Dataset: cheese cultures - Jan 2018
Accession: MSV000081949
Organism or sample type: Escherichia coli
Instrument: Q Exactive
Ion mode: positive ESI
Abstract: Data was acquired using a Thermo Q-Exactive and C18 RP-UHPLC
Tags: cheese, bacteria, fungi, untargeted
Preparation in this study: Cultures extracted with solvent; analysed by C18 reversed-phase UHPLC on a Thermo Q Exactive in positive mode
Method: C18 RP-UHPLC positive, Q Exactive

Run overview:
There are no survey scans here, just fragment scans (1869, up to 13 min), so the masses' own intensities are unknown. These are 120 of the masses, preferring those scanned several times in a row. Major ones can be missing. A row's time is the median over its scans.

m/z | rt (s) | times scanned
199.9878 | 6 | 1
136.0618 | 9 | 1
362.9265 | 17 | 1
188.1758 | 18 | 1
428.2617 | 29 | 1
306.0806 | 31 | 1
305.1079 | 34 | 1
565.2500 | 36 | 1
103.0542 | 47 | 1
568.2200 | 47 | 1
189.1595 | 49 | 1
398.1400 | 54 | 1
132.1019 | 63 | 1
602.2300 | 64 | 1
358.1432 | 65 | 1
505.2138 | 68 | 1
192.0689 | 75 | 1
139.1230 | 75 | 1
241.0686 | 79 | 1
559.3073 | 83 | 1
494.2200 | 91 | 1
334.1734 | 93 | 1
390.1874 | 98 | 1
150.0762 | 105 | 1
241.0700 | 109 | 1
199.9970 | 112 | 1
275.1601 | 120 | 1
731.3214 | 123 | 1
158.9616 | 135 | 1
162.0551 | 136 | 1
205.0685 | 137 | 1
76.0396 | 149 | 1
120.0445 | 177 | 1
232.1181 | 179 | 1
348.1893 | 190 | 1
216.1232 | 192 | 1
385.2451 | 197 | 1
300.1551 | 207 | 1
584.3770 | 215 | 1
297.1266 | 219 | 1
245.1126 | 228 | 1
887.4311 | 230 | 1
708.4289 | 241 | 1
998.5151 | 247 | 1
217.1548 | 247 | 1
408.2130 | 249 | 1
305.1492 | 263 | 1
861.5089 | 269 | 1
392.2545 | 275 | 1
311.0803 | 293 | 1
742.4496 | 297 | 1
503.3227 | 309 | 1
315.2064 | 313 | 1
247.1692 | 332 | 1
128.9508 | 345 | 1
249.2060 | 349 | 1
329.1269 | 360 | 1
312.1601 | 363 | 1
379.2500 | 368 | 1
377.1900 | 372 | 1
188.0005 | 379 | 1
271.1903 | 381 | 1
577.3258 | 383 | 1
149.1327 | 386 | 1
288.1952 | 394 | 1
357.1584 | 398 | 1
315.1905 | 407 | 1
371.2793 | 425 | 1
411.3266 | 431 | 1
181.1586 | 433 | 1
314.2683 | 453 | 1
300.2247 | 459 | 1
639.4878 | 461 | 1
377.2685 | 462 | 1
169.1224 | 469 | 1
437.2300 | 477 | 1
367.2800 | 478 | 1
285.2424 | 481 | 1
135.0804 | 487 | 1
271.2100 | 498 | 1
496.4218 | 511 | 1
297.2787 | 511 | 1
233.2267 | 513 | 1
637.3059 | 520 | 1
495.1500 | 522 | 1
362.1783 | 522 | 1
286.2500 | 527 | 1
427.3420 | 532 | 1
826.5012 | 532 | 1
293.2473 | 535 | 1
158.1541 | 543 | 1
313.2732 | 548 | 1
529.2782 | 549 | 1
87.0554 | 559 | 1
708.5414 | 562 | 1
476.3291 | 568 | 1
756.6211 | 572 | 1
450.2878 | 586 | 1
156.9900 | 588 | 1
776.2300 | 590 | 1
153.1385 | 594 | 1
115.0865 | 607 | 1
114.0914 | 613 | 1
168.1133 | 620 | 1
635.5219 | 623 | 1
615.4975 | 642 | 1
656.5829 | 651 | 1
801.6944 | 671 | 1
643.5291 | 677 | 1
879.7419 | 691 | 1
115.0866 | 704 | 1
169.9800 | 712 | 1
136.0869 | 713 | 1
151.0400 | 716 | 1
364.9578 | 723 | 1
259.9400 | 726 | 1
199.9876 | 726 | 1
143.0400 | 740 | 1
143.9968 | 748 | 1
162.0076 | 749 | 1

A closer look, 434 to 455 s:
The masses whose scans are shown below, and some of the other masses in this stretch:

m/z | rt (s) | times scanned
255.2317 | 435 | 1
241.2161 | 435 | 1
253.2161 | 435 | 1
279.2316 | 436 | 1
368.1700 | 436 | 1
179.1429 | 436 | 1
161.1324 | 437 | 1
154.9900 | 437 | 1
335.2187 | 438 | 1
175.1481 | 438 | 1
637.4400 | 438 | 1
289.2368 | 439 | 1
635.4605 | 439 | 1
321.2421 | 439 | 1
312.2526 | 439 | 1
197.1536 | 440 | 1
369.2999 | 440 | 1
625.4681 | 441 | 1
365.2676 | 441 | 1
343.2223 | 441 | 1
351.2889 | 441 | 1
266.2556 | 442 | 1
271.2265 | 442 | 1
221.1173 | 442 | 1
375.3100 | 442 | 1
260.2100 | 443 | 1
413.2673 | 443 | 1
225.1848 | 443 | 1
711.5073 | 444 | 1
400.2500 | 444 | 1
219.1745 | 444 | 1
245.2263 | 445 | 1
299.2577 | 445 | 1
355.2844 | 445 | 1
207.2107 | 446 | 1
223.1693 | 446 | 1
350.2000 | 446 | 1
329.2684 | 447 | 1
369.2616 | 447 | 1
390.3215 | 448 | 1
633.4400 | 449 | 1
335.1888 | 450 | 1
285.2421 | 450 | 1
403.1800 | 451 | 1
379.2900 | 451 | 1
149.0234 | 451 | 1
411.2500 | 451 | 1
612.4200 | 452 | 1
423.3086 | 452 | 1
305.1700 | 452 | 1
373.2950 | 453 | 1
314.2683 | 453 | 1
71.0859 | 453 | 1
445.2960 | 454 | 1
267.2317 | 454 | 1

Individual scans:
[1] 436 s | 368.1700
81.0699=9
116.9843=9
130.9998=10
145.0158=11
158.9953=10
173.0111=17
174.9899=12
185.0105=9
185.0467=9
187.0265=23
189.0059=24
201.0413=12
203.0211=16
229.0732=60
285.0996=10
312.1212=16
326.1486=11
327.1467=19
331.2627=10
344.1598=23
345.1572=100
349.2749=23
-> Fragments with one fitting formula: 81.0699 C6H9+. No formula scored well. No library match.

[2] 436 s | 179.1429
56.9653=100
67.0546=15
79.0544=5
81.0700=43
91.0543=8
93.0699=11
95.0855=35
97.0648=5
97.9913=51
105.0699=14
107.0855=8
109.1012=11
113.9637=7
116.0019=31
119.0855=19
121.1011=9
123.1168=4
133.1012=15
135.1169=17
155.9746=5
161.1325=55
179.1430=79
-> The ion is C12H19O+. Possibly formed in the source.
Annotated peaks:
  179.1430 = C12H19O+ (precursor)
  161.1325 = C12H17+
  135.1169 = C10H15+
  133.1012 = C10H13+
  123.1168 = C9H15+
  121.1011 = C9H13+
  119.0855 = C9H11+
  109.1012 = C8H13+
  107.0855 = C8H11+
  105.0699 = C8H9+
  97.0648 = C6H9O+
  95.0855 = C7H11+
  93.0699 = C7H9+
  91.0543 = C7H7+
  81.0700 = C6H9+
  79.0544 = C6H7+
  67.0546 = C5H7+

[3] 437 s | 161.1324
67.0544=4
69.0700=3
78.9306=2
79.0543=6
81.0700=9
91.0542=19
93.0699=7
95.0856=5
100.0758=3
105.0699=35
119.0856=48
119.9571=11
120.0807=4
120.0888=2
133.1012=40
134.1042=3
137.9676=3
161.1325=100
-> The ion is C12H17+.
Annotated peaks:
  161.1325 = C12H17+ (precursor)
  133.1012 = C10H13+
  119.0856 = C9H11+
  105.0699 = C8H9+
  95.0856 = C7H11+
  93.0699 = C7H9+
  91.0542 = C7H7+
  81.0700 = C6H9+
  79.0543 = C6H7+
  69.0700 = C5H9+
  67.0544 = C5H7+

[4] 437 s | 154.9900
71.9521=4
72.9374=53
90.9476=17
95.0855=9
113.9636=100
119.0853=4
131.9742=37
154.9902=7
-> Reads as inorganic or metal-containing ion.

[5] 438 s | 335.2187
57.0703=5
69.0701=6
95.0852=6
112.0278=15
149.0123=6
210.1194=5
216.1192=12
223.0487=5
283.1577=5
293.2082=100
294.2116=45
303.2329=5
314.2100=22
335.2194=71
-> Losses from the precursor: C2H2O to 293.2082. Fragments with one fitting formula: 95.0852 C7H11+, 69.0701 C5H9+. No formula scored well. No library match.

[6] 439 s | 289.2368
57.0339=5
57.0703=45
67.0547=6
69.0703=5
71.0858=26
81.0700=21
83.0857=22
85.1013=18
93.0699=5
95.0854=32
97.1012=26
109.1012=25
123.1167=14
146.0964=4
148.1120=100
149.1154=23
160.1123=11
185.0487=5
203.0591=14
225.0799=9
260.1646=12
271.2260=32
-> The ion is C16H33O4+. Class: Glycerolipids.
Annotated peaks:
  271.2260 = C16H31O3+
  123.1167 = C9H15+
  109.1012 = C8H13+
  97.1012 = C7H13+
  95.0854 = C7H11+
  93.0699 = C7H9+
  85.1013 = C6H13+
  83.0857 = C6H11+
  81.0700 = C6H9+
  71.0858 = C5H11+
  69.0703 = C5H9+
  67.0547 = C5H7+
  57.0703 = C4H9+
  57.0339 = C3H5O+

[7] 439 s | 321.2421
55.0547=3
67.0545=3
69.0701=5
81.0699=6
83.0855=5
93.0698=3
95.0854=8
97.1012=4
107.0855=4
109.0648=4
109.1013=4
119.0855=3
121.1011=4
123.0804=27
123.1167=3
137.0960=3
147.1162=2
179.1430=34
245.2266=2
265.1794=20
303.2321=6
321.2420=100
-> A weak lead: FA 20:4;O, C20H32O3, [M+H]+.
Annotated peaks:
  321.2420 = C20H33O3+ (precursor)
  303.2321 = C20H31O2+
  265.1794 = C16H25O3+
  245.2266 = C18H29+
  179.1430 = C12H19O+
  147.1162 = C11H15+
  137.0960 = C9H13O+
  123.1167 = C9H15+
  123.0804 = C8H11O+
  121.1011 = C9H13+
  119.0855 = C9H11+
  109.1013 = C8H13+
  109.0648 = C7H9O+
  107.0855 = C8H11+
  97.1012 = C7H13+
  95.0854 = C7H11+
  93.0698 = C7H9+
  83.0855 = C6H11+
  81.0699 = C6H9+
  69.0701 = C5H9+
  67.0545 = C5H7+
  55.0547 = C4H7+

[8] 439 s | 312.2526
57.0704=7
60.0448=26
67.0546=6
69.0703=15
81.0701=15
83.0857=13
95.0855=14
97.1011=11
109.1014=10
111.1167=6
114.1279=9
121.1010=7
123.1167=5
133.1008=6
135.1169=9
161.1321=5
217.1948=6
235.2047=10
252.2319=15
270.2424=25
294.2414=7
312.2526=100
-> The ion is C18H34NO3+.
Annotated peaks:
  312.2526 = C18H34NO3+ (precursor)
  270.2424 = C16H32NO2+
  252.2319 = C16H30NO+
  217.1948 = C16H25+
  161.1321 = C12H17+
  135.1169 = C10H15+
  133.1008 = C10H13+
  123.1167 = C9H15+
  121.1010 = C9H13+
  114.1279 = C7H16N+
  111.1167 = C8H15+
  109.1014 = C8H13+
  97.1011 = C7H13+
  95.0855 = C7H11+
  83.0857 = C6H11+
  81.0701 = C6H9+
  69.0703 = C5H9+
  67.0546 = C5H7+
  60.0448 = C2H6NO+
  57.0704 = C4H9+

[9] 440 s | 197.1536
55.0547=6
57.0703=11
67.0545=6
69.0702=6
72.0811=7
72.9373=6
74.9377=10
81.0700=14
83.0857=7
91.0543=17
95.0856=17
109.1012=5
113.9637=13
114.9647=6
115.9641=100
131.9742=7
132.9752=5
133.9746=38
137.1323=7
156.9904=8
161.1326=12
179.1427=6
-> The ion is C12H21O2+. Some main peaks are unassigned, so the spectrum may be mixed.

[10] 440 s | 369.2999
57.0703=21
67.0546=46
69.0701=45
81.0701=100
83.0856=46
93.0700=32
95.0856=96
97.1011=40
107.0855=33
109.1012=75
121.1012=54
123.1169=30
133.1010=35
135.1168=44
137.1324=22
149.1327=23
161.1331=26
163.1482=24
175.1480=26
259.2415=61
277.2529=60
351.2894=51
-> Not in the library, but it fragments like MG 18:1 offset by +12.0000 = +C. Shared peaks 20, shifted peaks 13. Ion C22H41O4+, neutral C22H40O4. The formula is firmer than the structure.
Annotated peaks:
  351.2894 = C22H39O3+
  277.2529 = C19H33O+
  259.2415 = C19H31+
  175.1480 = C13H19+
  163.1482 = C12H19+
  161.1331 = C12H17+
  149.1327 = C11H17+
  137.1324 = C10H17+
  135.1168 = C10H15+
  133.1010 = C10H13+
  123.1169 = C9H15+
  121.1012 = C9H13+
  109.1012 = C8H13+
  107.0855 = C8H11+
  97.1011 = C7H13+
  95.0856 = C7H11+
  93.0700 = C7H9+
  83.0856 = C6H11+
  81.0701 = C6H9+
  69.0701 = C5H9+
  67.0546 = C5H7+
  57.0703 = C4H9+

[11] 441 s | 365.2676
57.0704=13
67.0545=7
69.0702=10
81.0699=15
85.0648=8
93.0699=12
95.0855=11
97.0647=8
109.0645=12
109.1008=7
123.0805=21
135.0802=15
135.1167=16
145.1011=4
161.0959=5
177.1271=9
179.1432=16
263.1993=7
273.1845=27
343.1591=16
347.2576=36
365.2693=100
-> The ion is C22H37O4+.
Annotated peaks:
  365.2693 = C22H37O4+ (precursor)
  347.2576 = C22H35O3+
  179.1432 = C12H19O+
  177.1271 = C12H17O+
  161.0959 = C11H13O+
  145.1011 = C11H13+
  135.1167 = C10H15+
  135.0802 = C9H11O+
  123.0805 = C8H11O+
  109.1008 = C8H13+
  109.0645 = C7H9O+
  97.0647 = C6H9O+
  95.0855 = C7H11+
  93.0699 = C7H9+
  85.0648 = C5H9O+
  81.0699 = C6H9+
  69.0702 = C5H9+
  67.0545 = C5H7+
  57.0704 = C4H9+

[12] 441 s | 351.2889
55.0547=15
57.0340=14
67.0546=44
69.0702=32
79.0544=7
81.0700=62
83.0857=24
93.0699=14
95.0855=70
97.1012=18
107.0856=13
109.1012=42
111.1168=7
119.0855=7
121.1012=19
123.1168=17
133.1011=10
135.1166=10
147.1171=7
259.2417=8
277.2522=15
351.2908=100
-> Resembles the [M+H-H2O]+ spectrum of MG 18:1 (m/z 339.2894); the precursor differs by +C. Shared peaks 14, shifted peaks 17. Ion formula C22H39O3+. The scaffold is a hypothesis.
Annotated peaks:
  351.2908 = C22H39O3+ (precursor)
  277.2522 = C19H33O+
  259.2417 = C19H31+
  147.1171 = C11H15+
  135.1166 = C10H15+
  133.1011 = C10H13+
  123.1168 = C9H15+
  121.1012 = C9H13+
  119.0855 = C9H11+
  111.1168 = C8H15+
  109.1012 = C8H13+
  107.0856 = C8H11+
  97.1012 = C7H13+
  95.0855 = C7H11+
  93.0699 = C7H9+
  83.0857 = C6H11+
  81.0700 = C6H9+
  79.0544 = C6H7+
  69.0702 = C5H9+
  67.0546 = C5H7+
  57.0340 = C3H5O+
  55.0547 = C4H7+

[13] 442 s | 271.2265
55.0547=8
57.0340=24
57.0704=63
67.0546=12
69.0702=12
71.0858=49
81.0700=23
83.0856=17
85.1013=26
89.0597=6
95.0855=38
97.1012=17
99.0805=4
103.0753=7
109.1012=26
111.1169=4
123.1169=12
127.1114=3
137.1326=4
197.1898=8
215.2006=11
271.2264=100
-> The ion is C16H31O3+. Class: Glycerolipids.
Annotated peaks:
  271.2264 = C16H31O3+ (precursor)
  215.2006 = C13H27O2+
  197.1898 = C13H25O+
  137.1326 = C10H17+
  127.1114 = C8H15O+
  123.1169 = C9H15+
  111.1169 = C8H15+
  109.1012 = C8H13+
  103.0753 = C5H11O2+
  99.0805 = C6H11O+
  97.1012 = C7H13+
  95.0855 = C7H11+
  85.1013 = C6H13+
  83.0856 = C6H11+
  81.0700 = C6H9+
  71.0858 = C5H11+
  69.0702 = C5H9+
  67.0546 = C5H7+
  57.0704 = C4H9+
  57.0340 = C3H5O+
  55.0547 = C4H7+

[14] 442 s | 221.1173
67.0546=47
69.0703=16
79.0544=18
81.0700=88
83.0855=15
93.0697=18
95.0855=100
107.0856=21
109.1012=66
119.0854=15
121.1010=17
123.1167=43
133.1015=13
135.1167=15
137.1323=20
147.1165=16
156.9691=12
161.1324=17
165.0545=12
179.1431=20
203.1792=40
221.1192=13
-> The ion is C13H17O3+.
Annotated peaks:
  221.1192 = C13H17O3+ (precursor)
  165.0545 = C9H9O3+
  147.1165 = C11H15+
  137.1323 = C10H17+
  135.1167 = C10H15+
  133.1015 = C10H13+
  123.1167 = C9H15+
  121.1010 = C9H13+
  119.0854 = C9H11+
  109.1012 = C8H13+
  107.0856 = C8H11+
  95.0855 = C7H11+
  93.0697 = C7H9+
  83.0855 = C6H11+
  81.0700 = C6H9+
  79.0544 = C6H7+
  69.0703 = C5H9+
  67.0546 = C5H7+

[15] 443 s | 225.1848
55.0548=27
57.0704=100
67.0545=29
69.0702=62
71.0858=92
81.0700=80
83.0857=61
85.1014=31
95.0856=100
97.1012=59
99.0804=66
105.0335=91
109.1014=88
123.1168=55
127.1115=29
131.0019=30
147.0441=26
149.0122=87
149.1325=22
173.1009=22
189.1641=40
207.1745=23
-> The ion is C14H25O2+.
Annotated peaks:
  207.1745 = C14H23O+
  189.1641 = C14H21+
  149.1325 = C11H17+
  127.1115 = C8H15O+
  123.1168 = C9H15+
  109.1014 = C8H13+
  99.0804 = C6H11O+
  97.1012 = C7H13+
  95.0856 = C7H11+
  85.1014 = C6H13+
  83.0857 = C6H11+
  81.0700 = C6H9+
  71.0858 = C5H11+
  69.0702 = C5H9+
  67.0545 = C5H7+
  57.0704 = C4H9+
  55.0548 = C4H7+

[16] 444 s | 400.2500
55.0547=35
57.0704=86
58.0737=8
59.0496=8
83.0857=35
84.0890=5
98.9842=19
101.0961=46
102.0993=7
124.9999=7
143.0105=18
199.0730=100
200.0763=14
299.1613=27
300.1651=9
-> Fragments with one fitting formula: 101.0961 C6H13O+, 83.0857 C6H11+, 59.0496 C3H7O+, 57.0704 C4H9+, 55.0547 C4H7+. No formula scored well. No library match.

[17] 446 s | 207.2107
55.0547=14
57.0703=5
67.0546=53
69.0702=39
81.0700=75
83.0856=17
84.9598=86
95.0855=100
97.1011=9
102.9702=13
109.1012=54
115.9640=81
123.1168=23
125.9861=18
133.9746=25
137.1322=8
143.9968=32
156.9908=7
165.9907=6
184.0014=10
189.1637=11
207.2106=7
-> The ion is C15H27+. Another ion of the same compound would help confirm this.
Annotated peaks:
  207.2106 = C15H27+ (precursor)
  137.1322 = C10H17+
  123.1168 = C9H15+
  109.1012 = C8H13+
  97.1011 = C7H13+
  95.0855 = C7H11+
  83.0856 = C6H11+
  81.0700 = C6H9+
  69.0702 = C5H9+
  67.0546 = C5H7+
  57.0703 = C4H9+
  55.0547 = C4H7+

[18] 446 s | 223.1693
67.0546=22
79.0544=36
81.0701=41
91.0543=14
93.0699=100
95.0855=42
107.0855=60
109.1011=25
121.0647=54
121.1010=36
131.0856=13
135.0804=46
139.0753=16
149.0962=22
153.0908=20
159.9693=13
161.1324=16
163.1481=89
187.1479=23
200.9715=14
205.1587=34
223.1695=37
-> The ion is C14H23O2+.
Annotated peaks:
  223.1695 = C14H23O2+ (precursor)
  205.1587 = C14H21O+
  187.1479 = C14H19+
  163.1481 = C12H19+
  161.1324 = C12H17+
  153.0908 = C9H13O2+
  149.0962 = C10H13O+
  139.0753 = C8H11O2+
  135.0804 = C9H11O+
  121.1010 = C9H13+
  121.0647 = C8H9O+
  109.1011 = C8H13+
  107.0855 = C8H11+
  95.0855 = C7H11+
  93.0699 = C7H9+
  91.0543 = C7H7+
  81.0701 = C6H9+
  79.0544 = C6H7+
  67.0546 = C5H7+

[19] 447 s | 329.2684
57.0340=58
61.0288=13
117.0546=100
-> C19H37O4+; most likely C19H36O4 as [M+H]+. No structure assigned.
Annotated peaks:
  117.0546 = C5H9O3+
  61.0288 = C2H5O2+
  57.0340 = C3H5O+

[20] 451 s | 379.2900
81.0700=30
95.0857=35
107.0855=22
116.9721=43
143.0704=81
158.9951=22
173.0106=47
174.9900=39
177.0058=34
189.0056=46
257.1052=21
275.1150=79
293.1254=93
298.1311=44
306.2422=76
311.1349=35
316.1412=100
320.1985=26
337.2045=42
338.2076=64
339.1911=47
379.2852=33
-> Fragments with one fitting formula: 143.0704 C7H11O3+, 107.0855 C8H11+, 95.0857 C7H11+, 81.0700 C6H9+. No formula scored well. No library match.

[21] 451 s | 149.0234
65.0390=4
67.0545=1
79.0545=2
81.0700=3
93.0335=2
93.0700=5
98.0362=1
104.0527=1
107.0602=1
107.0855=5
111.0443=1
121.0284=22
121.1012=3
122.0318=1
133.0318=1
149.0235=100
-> The ion is C8H5O3+.
Annotated peaks:
  149.0235 = C8H5O3+ (precursor)
  121.0284 = C7H5O2+
  93.0335 = C6H5O+
  65.0390 = C5H5+

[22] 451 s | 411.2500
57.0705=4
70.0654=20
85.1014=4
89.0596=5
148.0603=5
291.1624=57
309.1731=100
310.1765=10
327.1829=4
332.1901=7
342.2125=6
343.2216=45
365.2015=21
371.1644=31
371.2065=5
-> Fragments with one fitting formula: 89.0596 C4H9O2+, 70.0654 C4H8N+. Ranked ion formulas (unconfirmed): C21H35N2O6+, score 0.10. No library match.

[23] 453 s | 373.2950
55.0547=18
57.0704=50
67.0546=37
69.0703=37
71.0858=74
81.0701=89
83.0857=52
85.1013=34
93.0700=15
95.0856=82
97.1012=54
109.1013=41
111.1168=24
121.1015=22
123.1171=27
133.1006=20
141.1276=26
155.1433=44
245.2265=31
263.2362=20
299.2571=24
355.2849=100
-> Lipid MG 18:1;O (C21H40O5, [M+H]+); chains and positions are not fixed.
Annotated peaks:
  355.2849 = C21H39O4+
  299.2571 = C18H35O3+
  263.2362 = C18H31O+
  245.2265 = C18H29+
  155.1433 = C10H19O+
  141.1276 = C9H17O+
  133.1006 = C10H13+
  123.1171 = C9H15+
  121.1015 = C9H13+
  111.1168 = C8H15+
  109.1013 = C8H13+
  97.1012 = C7H13+
  95.0856 = C7H11+
  93.0700 = C7H9+
  85.1013 = C6H13+
  83.0857 = C6H11+
  81.0701 = C6H9+
  71.0858 = C5H11+
  69.0703 = C5H9+
  67.0546 = C5H7+
  57.0704 = C4H9+
  55.0547 = C4H7+

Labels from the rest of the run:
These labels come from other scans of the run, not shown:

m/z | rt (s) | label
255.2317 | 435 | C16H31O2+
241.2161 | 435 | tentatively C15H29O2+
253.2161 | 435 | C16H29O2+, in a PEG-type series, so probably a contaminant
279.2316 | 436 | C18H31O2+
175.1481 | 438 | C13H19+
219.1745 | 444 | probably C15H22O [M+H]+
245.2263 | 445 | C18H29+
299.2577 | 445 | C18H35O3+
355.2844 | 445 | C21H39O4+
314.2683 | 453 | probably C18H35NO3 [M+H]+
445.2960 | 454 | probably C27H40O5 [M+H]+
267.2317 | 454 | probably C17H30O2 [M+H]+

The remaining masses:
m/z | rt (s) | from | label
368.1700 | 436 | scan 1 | unknown
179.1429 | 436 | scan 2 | C12H19O+
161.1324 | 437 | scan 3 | C12H17+
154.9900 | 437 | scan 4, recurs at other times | probably an inorganic or metal-containing ion (perhaps background, or a peak's tail)
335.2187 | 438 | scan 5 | unknown
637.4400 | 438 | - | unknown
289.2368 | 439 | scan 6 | C16H33O4+
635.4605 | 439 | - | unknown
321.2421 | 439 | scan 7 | tentatively FA 20:4;O, C20H32O3 [M+H]+
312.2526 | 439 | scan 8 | C18H34NO3+
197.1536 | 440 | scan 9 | probably C12H21O2+ (the spectrum may be mixed)
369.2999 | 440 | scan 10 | C22H41O4+
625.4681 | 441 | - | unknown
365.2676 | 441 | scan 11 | C22H37O4+
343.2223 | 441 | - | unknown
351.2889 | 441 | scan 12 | C22H39O3+
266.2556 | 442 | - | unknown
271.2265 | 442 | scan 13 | C16H31O3+
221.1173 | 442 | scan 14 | C13H17O3+
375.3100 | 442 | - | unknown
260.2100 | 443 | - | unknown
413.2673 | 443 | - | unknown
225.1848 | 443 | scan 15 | C14H25O2+
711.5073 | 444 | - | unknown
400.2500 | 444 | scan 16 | unknown
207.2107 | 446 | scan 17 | probably C15H27+
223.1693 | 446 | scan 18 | C14H23O2+
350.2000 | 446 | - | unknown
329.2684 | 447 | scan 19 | probably C19H36O4 [M+H]+
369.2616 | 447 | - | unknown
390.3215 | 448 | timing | probably [M+NH4]+ of the molecule that gives 373.2950 (MG 18:1;O)
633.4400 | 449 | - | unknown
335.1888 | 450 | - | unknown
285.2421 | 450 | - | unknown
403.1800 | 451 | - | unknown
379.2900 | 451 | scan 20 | unknown
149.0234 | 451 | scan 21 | C8H5O3+
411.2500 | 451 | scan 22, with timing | probably [M+K]+ of the molecule that gives 373.2950 (MG 18:1;O)
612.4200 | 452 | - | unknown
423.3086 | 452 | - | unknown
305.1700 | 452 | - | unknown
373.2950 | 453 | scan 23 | MG 18:1;O, C21H40O5 [M+H]+
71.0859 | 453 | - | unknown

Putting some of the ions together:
- At 453 s, 3 masses probably come from one molecule, MG 18:1;O (C21H40O5): 373.2950 [M+H]+, 390.3215 [M+NH4]+ and 411.2500 [M+K]+.